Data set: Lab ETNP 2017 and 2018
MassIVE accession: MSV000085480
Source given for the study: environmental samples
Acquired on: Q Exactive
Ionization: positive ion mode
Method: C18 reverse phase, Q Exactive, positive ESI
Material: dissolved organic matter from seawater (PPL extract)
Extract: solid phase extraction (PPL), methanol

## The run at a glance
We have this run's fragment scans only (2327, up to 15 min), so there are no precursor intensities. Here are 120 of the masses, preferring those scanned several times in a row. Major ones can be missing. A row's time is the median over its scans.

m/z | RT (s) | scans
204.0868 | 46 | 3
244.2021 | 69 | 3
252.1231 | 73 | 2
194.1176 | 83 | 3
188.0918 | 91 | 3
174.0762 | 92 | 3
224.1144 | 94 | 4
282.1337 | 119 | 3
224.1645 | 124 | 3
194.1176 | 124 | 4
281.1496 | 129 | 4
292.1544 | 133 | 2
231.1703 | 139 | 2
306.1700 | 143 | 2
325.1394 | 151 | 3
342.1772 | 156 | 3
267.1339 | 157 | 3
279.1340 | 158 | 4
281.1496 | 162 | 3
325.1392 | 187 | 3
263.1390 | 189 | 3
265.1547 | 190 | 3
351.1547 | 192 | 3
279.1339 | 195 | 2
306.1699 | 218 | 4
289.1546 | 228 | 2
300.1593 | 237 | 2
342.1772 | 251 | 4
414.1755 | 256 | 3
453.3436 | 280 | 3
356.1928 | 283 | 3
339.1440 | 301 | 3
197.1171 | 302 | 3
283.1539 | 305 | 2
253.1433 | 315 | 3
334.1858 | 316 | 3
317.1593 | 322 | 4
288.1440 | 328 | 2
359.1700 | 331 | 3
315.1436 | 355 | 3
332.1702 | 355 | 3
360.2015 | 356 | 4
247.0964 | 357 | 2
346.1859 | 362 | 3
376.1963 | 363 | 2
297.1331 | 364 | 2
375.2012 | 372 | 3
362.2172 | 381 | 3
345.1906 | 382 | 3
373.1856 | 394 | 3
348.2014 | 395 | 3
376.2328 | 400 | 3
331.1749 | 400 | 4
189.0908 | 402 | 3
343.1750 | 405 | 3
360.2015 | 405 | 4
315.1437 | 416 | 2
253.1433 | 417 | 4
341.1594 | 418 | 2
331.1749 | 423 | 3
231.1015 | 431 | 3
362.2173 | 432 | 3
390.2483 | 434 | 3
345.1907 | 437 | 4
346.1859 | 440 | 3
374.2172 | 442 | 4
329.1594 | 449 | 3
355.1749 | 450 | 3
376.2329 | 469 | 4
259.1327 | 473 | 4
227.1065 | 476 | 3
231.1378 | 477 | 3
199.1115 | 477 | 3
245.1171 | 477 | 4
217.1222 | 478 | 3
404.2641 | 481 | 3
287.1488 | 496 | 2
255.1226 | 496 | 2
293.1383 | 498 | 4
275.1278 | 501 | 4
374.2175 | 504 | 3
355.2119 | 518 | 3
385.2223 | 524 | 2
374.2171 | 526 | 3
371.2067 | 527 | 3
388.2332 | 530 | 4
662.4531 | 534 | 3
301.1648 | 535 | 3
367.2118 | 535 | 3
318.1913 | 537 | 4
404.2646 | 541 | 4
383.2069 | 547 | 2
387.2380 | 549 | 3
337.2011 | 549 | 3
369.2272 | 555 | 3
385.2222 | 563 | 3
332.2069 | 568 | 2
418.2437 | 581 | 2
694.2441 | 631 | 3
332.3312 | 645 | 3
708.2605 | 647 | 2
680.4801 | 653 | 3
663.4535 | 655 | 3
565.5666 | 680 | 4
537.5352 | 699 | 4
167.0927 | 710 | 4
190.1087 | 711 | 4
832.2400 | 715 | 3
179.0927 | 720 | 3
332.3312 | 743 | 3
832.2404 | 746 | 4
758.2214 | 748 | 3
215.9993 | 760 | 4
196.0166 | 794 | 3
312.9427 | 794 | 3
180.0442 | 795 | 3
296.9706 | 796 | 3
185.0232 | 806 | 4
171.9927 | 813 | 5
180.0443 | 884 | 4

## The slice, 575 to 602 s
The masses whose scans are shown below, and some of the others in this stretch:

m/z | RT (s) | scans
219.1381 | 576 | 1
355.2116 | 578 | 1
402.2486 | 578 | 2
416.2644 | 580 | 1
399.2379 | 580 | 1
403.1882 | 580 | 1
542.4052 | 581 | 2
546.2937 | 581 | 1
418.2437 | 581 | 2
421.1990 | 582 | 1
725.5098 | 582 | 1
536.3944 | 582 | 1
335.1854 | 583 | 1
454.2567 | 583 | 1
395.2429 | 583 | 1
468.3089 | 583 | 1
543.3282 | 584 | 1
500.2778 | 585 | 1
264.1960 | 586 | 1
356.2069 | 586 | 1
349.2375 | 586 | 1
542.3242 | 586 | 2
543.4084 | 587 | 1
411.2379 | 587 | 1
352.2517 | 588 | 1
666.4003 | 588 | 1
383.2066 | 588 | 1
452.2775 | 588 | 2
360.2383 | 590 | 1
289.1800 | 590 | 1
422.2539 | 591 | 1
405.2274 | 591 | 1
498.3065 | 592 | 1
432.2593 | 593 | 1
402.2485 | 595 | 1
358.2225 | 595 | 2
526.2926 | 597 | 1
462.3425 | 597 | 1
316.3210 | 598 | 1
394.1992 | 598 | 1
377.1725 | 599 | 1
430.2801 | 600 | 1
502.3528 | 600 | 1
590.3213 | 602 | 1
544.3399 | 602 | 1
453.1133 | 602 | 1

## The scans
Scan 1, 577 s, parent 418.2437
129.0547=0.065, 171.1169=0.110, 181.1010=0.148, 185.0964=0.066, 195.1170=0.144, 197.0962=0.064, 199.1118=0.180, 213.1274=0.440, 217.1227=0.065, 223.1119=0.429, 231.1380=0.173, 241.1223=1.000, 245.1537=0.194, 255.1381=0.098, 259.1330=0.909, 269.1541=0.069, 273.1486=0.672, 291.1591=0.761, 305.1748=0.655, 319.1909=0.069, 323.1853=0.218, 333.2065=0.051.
Reads as calcium adduct ion (CaC15H39N4O5Na+).

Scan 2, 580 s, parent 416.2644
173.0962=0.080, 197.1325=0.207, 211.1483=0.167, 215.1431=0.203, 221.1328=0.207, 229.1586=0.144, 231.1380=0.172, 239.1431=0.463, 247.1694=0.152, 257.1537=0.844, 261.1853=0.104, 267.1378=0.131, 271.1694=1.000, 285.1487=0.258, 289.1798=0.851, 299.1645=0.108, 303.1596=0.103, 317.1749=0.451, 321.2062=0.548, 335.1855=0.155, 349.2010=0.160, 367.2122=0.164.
Likely formula C21H34O7 ([M+NH4]+, ion C21H38NO7+).
Peak assignments:
- m/z 173.0962 C12H13O+
- m/z 197.1325 C15H17+
- m/z 211.1483 C16H19+
- m/z 215.1431 C15H19O+
- m/z 221.1328 C17H17+
- m/z 271.1694 C18H23O2+
- m/z 285.1487 C18H21O3+
- m/z 289.1798 C18H25O3+
- m/z 299.1645 C19H23O3+
- m/z 303.1596 C18H23O4+
- m/z 317.1749 C19H25O4+
- m/z 321.2062 C19H29O4+
- m/z 335.1855 C19H27O5+
- m/z 349.2010 C20H29O5+
- m/z 367.2122 C20H31O6+

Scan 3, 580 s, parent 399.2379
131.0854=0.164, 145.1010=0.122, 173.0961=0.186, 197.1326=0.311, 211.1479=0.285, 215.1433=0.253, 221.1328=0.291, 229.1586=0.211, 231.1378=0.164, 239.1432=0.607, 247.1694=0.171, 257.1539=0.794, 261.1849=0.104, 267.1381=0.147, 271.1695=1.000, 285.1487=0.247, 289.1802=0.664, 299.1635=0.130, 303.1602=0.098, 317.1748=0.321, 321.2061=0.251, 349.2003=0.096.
Comes out with scan 2, and the two masses fit one molecule, C21H34O7, as [M+NH4]+ there and [M+H]+ here. The ion is then C21H35O7+.
Peak assignments:
- m/z 131.0854 C10H11+
- m/z 145.1010 C11H13+
- m/z 173.0961 C12H13O+
- m/z 197.1326 C15H17+
- m/z 211.1479 C16H19+
- m/z 215.1433 C15H19O+
- m/z 247.1694 C16H23O2+
- m/z 261.1849 C17H25O2+
- m/z 267.1381 C18H19O2+
- m/z 271.1695 C18H23O2+
- m/z 285.1487 C18H21O3+
- m/z 289.1802 C18H25O3+
- m/z 299.1635 C19H23O3+
- m/z 317.1748 C19H25O4+
- m/z 321.2061 C19H29O4+
- m/z 349.2003 C20H29O5+

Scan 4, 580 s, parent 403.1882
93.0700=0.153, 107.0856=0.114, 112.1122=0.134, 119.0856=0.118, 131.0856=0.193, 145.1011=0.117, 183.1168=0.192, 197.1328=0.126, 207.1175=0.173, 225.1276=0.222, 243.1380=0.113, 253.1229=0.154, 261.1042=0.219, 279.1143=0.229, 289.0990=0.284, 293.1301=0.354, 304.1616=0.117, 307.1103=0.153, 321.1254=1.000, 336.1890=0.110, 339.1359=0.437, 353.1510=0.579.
Low-mass fragments fit 145.1011 C11H13+, 131.0856 C10H11+, 119.0856 C9H11+, 112.1122 C7H14N+, 107.0856 C8H11+, 93.0700 C7H9+.

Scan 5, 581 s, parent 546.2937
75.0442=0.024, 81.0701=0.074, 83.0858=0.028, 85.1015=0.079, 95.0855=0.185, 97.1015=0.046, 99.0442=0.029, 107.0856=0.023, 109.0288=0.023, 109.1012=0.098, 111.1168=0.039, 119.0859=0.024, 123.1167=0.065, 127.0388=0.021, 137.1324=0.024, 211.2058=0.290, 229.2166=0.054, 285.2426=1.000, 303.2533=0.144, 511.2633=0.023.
Tentatively the lipid SQMG 14:0 (C23H44O11S, [M+NH4]+).
Peak assignments:
- m/z 81.0701 C6H9+
- m/z 85.1015 C6H13+
- m/z 95.0855 C7H11+
- m/z 97.1015 C7H13+
- m/z 109.1012 C8H13+
- m/z 123.1167 C9H15+
- m/z 211.2058 C14H27O+
- m/z 229.2166 C14H29O2+
- m/z 285.2426 C17H33O3+
- m/z 303.2533 C17H35O4+

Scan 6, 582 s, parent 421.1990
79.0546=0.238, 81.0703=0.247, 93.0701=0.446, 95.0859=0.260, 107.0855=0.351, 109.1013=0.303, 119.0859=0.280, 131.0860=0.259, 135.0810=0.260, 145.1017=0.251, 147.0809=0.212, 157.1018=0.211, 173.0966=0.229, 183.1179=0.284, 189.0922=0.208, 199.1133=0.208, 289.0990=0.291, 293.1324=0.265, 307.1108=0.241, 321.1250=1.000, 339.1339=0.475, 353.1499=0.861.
Best ion formula, uncertain: C24H30NaO5+. This ion alone may not settle the call.
Peak assignments:
- m/z 79.0546 C6H7+
- m/z 81.0703 C6H9+
- m/z 93.0701 C7H9+
- m/z 95.0859 C7H11+
- m/z 107.0855 C8H11+
- m/z 109.1013 C8H13+
- m/z 119.0859 C9H11+
- m/z 131.0860 C10H11+
- m/z 135.0810 C9H11O+
- m/z 145.1017 C11H13+
- m/z 147.0809 C10H11O+
- m/z 157.1018 C12H13+
- m/z 173.0966 C12H13O+
- m/z 293.1324 C23H17+

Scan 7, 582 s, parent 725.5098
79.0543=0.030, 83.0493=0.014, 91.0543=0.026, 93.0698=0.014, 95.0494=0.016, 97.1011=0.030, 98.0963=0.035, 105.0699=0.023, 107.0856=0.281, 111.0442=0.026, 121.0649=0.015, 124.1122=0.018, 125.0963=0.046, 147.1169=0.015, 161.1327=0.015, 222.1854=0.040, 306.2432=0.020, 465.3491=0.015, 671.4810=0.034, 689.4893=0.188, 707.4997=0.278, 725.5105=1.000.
Likely formula C43H68N2O7 ([M+H]+, ion C43H69N2O7+).
Peak assignments:
- m/z 79.0543 C6H7+
- m/z 83.0493 C5H7O+
- m/z 91.0543 C7H7+
- m/z 93.0698 C7H9+
- m/z 95.0494 C6H7O+
- m/z 97.1011 C7H13+
- m/z 98.0963 C6H12N+
- m/z 105.0699 C8H9+
- m/z 107.0856 C8H11+
- m/z 111.0442 C6H7O2+
- m/z 121.0649 C8H9O+
- m/z 124.1122 C8H14N+
- m/z 125.0963 C8H13O+
- m/z 147.1169 C11H15+
- m/z 161.1327 C12H17+
- m/z 222.1854 C14H24NO+
- m/z 306.2432 C19H32NO2+
- m/z 465.3491 C30H45N2O2+
- m/z 689.4893 C43H65N2O5+
- m/z 707.4997 C43H67N2O6+
- m/z 725.5105 C43H69N2O7+ (precursor)

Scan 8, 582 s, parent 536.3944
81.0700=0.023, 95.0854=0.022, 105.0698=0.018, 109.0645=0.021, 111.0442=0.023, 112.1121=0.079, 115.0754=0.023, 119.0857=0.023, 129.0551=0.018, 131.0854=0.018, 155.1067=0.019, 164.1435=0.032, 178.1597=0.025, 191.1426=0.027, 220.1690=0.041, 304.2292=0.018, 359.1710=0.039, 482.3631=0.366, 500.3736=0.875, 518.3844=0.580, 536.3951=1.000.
Composition C31H54NO6+; not identified further.
Peak assignments:
- m/z 112.1121 C7H14N+
- m/z 220.1690 C14H22NO+
- m/z 482.3631 C31H48NO3+
- m/z 500.3736 C31H50NO4+
- m/z 518.3844 C31H52NO5+
- m/z 536.3951 C31H54NO6+ (precursor)

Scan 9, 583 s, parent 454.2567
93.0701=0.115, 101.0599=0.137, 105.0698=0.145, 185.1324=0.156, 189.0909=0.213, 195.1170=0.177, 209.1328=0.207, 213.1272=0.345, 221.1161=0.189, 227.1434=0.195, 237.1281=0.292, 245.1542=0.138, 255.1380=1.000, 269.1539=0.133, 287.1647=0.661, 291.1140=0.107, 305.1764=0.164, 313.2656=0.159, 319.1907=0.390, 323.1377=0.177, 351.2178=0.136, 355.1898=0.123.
Best ion formula, uncertain: C25H37NNaO5+. This ion alone may not settle the call.
Peak assignments:
- m/z 93.0701 C7H9+
- m/z 101.0599 C5H9O2+
- m/z 105.0698 C8H9+
- m/z 185.1324 C14H17+
- m/z 189.0909 C12H13O2+
- m/z 195.1170 C15H15+
- m/z 209.1328 C16H17+
- m/z 213.1272 C15H17O+
- m/z 227.1434 C16H19O+
- m/z 237.1281 C17H17O+
- m/z 245.1542 C16H21O2+
- m/z 255.1380 C17H19O2+
- m/z 269.1539 C18H21O2+
- m/z 287.1647 C18H23O3+
- m/z 319.1907 C19H27O4+
- m/z 351.2178 C21H30NNaO2+•
- m/z 355.1898 C22H27O4+

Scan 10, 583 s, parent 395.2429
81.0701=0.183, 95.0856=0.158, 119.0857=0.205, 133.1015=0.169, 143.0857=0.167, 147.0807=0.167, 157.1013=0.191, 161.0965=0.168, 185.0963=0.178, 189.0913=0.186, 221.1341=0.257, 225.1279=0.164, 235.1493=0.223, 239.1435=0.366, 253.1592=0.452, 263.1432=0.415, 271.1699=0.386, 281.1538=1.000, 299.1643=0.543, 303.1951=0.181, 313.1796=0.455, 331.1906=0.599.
Likely formula C22H34O6 ([M+H]+, ion C22H35O6+).
Peak assignments:
- m/z 81.0701 C6H9+
- m/z 95.0856 C7H11+
- m/z 119.0857 C9H11+
- m/z 133.1015 C10H13+
- m/z 143.0857 C11H11+
- m/z 147.0807 C10H11O+
- m/z 157.1013 C12H13+
- m/z 161.0965 C11H13O+
- m/z 185.0963 C13H13O+
- m/z 189.0913 C12H13O2+
- m/z 263.1432 C19H19O+
- m/z 281.1538 C19H21O2+
- m/z 299.1643 C19H23O3+
- m/z 303.1951 C19H27O3+
- m/z 313.1796 C20H25O3+
- m/z 331.1906 C20H27O4+

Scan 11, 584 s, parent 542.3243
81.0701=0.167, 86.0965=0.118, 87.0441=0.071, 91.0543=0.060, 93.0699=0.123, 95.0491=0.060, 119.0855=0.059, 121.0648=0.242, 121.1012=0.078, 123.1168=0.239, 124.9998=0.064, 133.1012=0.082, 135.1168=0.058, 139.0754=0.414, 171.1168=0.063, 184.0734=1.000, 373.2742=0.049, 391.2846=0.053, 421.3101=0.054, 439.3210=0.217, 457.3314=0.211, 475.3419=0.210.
Likely formula C28H48NO7P ([M+H]+, ion C28H49NO7P+). Class: Glycerophospholipids.
Peak assignments:
- m/z 81.0701 C6H9+
- m/z 86.0965 C5H12N+
- m/z 87.0441 C4H7O2+
- m/z 91.0543 C7H7+
- m/z 93.0699 C7H9+
- m/z 95.0491 C6H7O+
- m/z 119.0855 C9H11+
- m/z 121.0648 C8H9O+
- m/z 121.1012 C9H13+
- m/z 123.1168 C9H15+
- m/z 124.9998 C2H6O4P+
- m/z 133.1012 C10H13+
- m/z 135.1168 C10H15+
- m/z 139.0754 C8H11O2+
- m/z 171.1168 C13H15+
- m/z 184.0734 C5H15NO4P+
- m/z 373.2742 C24H37O3+
- m/z 391.2846 C24H39O4+
- m/z 439.3210 C25H46NO3P+•

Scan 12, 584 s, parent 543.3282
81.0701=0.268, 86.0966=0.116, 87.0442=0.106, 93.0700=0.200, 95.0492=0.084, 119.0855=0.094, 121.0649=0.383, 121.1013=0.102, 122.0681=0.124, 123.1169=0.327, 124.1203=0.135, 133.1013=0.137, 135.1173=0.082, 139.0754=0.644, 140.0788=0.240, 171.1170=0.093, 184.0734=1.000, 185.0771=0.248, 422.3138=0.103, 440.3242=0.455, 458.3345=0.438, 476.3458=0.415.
Best ion formula, uncertain: C28H49NO7P+. The selected precursor is its M+1 isotope peak.

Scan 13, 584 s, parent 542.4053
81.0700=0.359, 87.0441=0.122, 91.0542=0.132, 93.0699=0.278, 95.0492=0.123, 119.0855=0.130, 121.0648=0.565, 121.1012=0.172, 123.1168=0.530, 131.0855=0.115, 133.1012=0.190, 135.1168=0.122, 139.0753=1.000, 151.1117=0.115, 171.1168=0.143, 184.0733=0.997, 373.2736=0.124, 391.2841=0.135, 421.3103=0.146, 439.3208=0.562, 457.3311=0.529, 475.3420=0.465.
Low-mass fragments fit 171.1168 C13H15+, 151.1117 C10H15O+, 139.0753 C8H11O2+, 135.1168 C10H15+, 133.1012 C10H13+, 131.0855 C10H11+, 123.1168 C9H15+, 121.1012 C9H13+, 121.0648 C8H9O+, 119.0855 C9H11+, 95.0492 C6H7O+, 93.0699 C7H9+, 91.0542 C7H7+, 87.0441 C4H7O2+, 81.0700 C6H9+.

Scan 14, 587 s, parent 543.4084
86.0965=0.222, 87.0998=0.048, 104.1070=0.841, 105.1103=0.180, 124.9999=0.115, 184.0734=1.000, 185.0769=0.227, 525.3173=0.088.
Low-mass fragments fit 104.1070 C5H14NO+, 86.0965 C5H12N+. Often a marker: 104.1070 (choline); isomers are possible.

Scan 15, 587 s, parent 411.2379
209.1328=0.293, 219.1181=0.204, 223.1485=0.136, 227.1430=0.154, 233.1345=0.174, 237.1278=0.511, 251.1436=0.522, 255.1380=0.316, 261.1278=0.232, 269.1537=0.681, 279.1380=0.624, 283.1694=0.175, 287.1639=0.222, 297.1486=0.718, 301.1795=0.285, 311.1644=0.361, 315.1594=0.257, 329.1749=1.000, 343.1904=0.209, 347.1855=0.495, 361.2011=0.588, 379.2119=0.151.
Likely formula C22H34O7 ([M+H]+, ion C22H35O7+).
Peak assignments:
- m/z 209.1328 C16H17+
- m/z 223.1485 C17H19+
- m/z 279.1380 C19H19O2+
- m/z 283.1694 C19H23O2+
- m/z 297.1486 C19H21O3+
- m/z 301.1795 C19H25O3+
- m/z 311.1644 C20H23O3+
- m/z 315.1594 C19H23O4+
- m/z 329.1749 C20H25O4+
- m/z 343.1904 C21H27O4+
- m/z 347.1855 C20H27O5+
- m/z 361.2011 C21H29O5+
- m/z 379.2119 C21H31O6+

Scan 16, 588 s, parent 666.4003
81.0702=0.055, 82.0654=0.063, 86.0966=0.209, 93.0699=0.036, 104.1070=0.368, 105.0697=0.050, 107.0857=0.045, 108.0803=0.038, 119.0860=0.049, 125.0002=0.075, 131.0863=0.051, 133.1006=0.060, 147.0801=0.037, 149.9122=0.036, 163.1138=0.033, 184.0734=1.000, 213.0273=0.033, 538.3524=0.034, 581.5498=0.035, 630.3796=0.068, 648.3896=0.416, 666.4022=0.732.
Precursor loses H2O to 648.3896. Low-mass fragments fit 105.0697 C8H9+, 104.1070 C5H14NO+, 86.0966 C5H12N+, 82.0654 C5H8N+, 81.0702 C6H9+. Often a marker: 104.1070 (choline); isomers are possible.

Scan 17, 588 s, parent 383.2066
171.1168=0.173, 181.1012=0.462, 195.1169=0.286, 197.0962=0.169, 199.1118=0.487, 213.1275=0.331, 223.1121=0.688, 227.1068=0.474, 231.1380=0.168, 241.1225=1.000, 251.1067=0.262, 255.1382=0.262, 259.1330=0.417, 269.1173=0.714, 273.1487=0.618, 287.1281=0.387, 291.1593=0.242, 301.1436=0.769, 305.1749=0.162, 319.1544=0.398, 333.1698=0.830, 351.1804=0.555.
Best ion formula, uncertain: C20H31O7+.
Peak assignments:
- m/z 171.1168 C13H15+
- m/z 181.1012 C14H13+
- m/z 195.1169 C15H15+
- m/z 197.0962 C14H13O+
- m/z 199.1118 C14H15O+
- m/z 231.1380 C15H19O2+
- m/z 251.1067 C17H15O2+
- m/z 255.1382 C17H19O2+
- m/z 269.1173 C17H17O3+
- m/z 273.1487 C17H21O3+
- m/z 287.1281 C17H19O4+
- m/z 291.1593 C17H23O4+
- m/z 301.1436 C18H21O4+
- m/z 305.1749 C18H25O4+
- m/z 319.1544 C18H23O5+
- m/z 333.1698 C19H25O5+
- m/z 351.1804 C19H27O6+

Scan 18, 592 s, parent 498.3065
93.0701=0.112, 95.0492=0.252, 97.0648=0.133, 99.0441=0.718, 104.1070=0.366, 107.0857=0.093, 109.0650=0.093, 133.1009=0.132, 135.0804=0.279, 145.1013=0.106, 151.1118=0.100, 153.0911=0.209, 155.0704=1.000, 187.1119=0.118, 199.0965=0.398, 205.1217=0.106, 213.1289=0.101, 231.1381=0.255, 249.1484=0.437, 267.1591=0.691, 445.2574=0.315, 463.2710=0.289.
Composition C26H44NO8+; not identified further.
Peak assignments:
- m/z 93.0701 C7H9+
- m/z 95.0492 C6H7O+
- m/z 97.0648 C6H9O+
- m/z 99.0441 C5H7O2+
- m/z 107.0857 C8H11+
- m/z 109.0650 C7H9O+
- m/z 133.1009 C10H13+
- m/z 135.0804 C9H11O+
- m/z 145.1013 C11H13+
- m/z 151.1118 C10H15O+
- m/z 153.0911 C9H13O2+
- m/z 155.0704 C8H11O3+
- m/z 187.1119 C13H15O+
- m/z 199.0965 C10H15O4+
- m/z 205.1217 C13H17O2+
- m/z 231.1381 C15H19O2+
- m/z 249.1484 C15H21O3+
- m/z 267.1591 C15H23O4+
- m/z 445.2574 C26H37O6+

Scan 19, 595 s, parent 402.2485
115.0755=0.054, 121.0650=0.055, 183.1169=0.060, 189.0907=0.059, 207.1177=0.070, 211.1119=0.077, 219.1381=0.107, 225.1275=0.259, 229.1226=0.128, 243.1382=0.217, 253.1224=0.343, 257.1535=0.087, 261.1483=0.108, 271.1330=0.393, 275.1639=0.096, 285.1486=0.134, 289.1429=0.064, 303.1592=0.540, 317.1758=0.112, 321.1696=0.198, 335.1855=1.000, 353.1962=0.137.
Likely formula C20H32O7 ([M+NH4]+, ion C20H36NO7+).
Peak assignments:
- m/z 115.0755 C6H11O2+
- m/z 121.0650 C8H9O+
- m/z 183.1169 C14H15+
- m/z 189.0907 C12H13O2+
- m/z 207.1177 C16H15+
- m/z 211.1119 C15H15O+
- m/z 219.1381 C14H19O2+
- m/z 257.1535 C17H21O2+
- m/z 271.1330 C17H19O3+
- m/z 275.1639 C17H23O3+
- m/z 285.1486 C18H21O3+
- m/z 289.1429 C17H21O4+
- m/z 303.1592 C18H23O4+
- m/z 317.1758 C19H25O4+
- m/z 321.1696 C18H25O5+
- m/z 335.1855 C19H27O5+
- m/z 353.1962 C19H29O6+

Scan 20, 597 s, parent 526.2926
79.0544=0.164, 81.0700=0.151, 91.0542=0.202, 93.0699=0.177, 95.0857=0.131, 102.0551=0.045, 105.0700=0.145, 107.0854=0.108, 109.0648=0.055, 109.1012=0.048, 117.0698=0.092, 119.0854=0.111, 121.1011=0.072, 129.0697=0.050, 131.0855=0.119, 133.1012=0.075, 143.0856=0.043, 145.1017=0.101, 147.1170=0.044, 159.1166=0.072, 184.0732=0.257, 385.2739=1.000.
Composition C27H45NO7P+; not identified further.
Peak assignments:
- m/z 79.0544 C6H7+
- m/z 81.0700 C6H9+
- m/z 91.0542 C7H7+
- m/z 93.0699 C7H9+
- m/z 95.0857 C7H11+
- m/z 102.0551 C4H8NO2+
- m/z 105.0700 C8H9+
- m/z 107.0854 C8H11+
- m/z 109.0648 C7H9O+
- m/z 109.1012 C8H13+
- m/z 117.0698 C9H9+
- m/z 119.0854 C9H11+
- m/z 121.1011 C9H13+
- m/z 129.0697 C10H9+
- m/z 131.0855 C10H11+
- m/z 133.1012 C10H13+
- m/z 143.0856 C11H11+
- m/z 145.1017 C11H13+
- m/z 147.1170 C11H15+
- m/z 159.1166 C12H15+
- m/z 184.0732 C5H15NO4P+
- m/z 385.2739 C25H37O3+

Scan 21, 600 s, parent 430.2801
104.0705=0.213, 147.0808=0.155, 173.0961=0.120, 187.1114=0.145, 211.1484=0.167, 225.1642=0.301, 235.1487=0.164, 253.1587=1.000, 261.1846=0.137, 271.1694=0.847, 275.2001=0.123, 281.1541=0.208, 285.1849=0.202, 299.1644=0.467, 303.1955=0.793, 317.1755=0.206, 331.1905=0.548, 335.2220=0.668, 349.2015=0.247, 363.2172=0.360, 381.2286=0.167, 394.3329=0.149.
Composition C22H40NO7+; not identified further.
Peak assignments:
- m/z 147.0808 C10H11O+
- m/z 173.0961 C12H13O+
- m/z 187.1114 C13H15O+
- m/z 211.1484 C16H19+
- m/z 225.1642 C17H21+
- m/z 235.1487 C18H19+
- m/z 285.1849 C19H25O2+
- m/z 299.1644 C19H23O3+
- m/z 303.1955 C19H27O3+
- m/z 317.1755 C19H25O4+
- m/z 331.1905 C20H27O4+
- m/z 335.2220 C20H31O4+
- m/z 349.2015 C20H29O5+
- m/z 363.2172 C21H31O5+

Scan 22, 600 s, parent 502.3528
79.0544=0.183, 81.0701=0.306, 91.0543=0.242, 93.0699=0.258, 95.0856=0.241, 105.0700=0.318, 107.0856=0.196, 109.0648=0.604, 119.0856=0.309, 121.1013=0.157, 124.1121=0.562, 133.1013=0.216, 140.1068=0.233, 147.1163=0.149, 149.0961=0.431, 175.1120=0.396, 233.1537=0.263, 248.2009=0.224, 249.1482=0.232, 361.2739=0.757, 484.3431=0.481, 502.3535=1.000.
Composition C30H48NO5+; not identified further.
Peak assignments:
- m/z 79.0544 C6H7+
- m/z 81.0701 C6H9+
- m/z 91.0543 C7H7+
- m/z 93.0699 C7H9+
- m/z 95.0856 C7H11+
- m/z 105.0700 C8H9+
- m/z 107.0856 C8H11+
- m/z 109.0648 C7H9O+
- m/z 119.0856 C9H11+
- m/z 121.1013 C9H13+
- m/z 124.1121 C8H14N+
- m/z 133.1013 C10H13+
- m/z 140.1068 C8H14NO+
- m/z 147.1163 C11H15+
- m/z 149.0961 C10H13O+
- m/z 175.1120 C12H15O+
- m/z 233.1537 C15H21O2+
- m/z 248.2009 C16H26NO+
- m/z 249.1482 C15H21O3+
- m/z 361.2739 C23H37O3+
- m/z 484.3431 C30H46NO4+
- m/z 502.3535 C30H48NO5+ (precursor)

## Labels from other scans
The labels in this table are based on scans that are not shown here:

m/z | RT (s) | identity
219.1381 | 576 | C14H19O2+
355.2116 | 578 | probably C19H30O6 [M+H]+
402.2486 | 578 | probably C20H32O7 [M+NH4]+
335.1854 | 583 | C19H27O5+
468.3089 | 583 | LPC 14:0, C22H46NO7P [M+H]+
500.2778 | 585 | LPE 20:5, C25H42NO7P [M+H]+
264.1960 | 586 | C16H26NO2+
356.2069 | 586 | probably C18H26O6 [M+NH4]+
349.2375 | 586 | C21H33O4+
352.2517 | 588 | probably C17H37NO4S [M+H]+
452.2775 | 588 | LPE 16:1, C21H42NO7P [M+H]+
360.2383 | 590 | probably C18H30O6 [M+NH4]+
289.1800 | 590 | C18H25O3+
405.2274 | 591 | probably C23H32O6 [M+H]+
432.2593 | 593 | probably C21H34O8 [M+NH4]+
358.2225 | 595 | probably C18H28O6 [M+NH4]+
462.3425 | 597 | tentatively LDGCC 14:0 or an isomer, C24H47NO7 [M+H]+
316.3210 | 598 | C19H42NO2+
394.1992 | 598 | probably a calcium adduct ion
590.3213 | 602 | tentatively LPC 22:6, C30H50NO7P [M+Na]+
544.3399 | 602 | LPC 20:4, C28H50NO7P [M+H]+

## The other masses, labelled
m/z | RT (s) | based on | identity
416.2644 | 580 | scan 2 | probably C21H34O7 [M+NH4]+
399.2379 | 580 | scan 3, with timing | probably [M+H]+ of the molecule that gives 416.2644 (C21H34O7)
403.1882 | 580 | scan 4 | unknown
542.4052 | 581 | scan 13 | unknown
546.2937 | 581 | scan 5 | tentatively SQMG 14:0, C23H44O11S [M+NH4]+
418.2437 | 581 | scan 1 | probably a calcium adduct ion
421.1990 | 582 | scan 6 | tentatively C24H30NaO5+
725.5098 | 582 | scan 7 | probably C43H68N2O7 [M+H]+
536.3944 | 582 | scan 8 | C31H54NO6+
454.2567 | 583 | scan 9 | tentatively C25H37NNaO5+
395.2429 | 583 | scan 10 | probably C22H34O6 [M+H]+
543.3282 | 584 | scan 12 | perhaps an isotope peak of C28H49NO7P+
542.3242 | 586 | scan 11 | probably C28H48NO7P [M+H]+
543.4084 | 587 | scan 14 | unknown
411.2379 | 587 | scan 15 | probably C22H34O7 [M+H]+
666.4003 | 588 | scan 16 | unknown
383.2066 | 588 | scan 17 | tentatively C20H31O7+
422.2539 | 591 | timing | probably [M+NH4]+ of the molecule that gives 405.2274 (C23H32O6)
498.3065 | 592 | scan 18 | C26H44NO8+
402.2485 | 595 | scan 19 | probably C20H32O7 [M+NH4]+
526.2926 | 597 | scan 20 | C27H45NO7P+
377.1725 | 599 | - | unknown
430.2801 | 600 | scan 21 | C22H40NO7+
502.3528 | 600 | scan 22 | C30H48NO5+
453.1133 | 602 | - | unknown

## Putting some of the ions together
- At 580 s, 2 masses probably come from one molecule, C21H34O7: 416.2644 [M+NH4]+ and 399.2379 [M+H]+.
- At 591 s, 2 masses probably come from one molecule, C23H32O6: 405.2274 [M+H]+ and 422.2539 [M+NH4]+.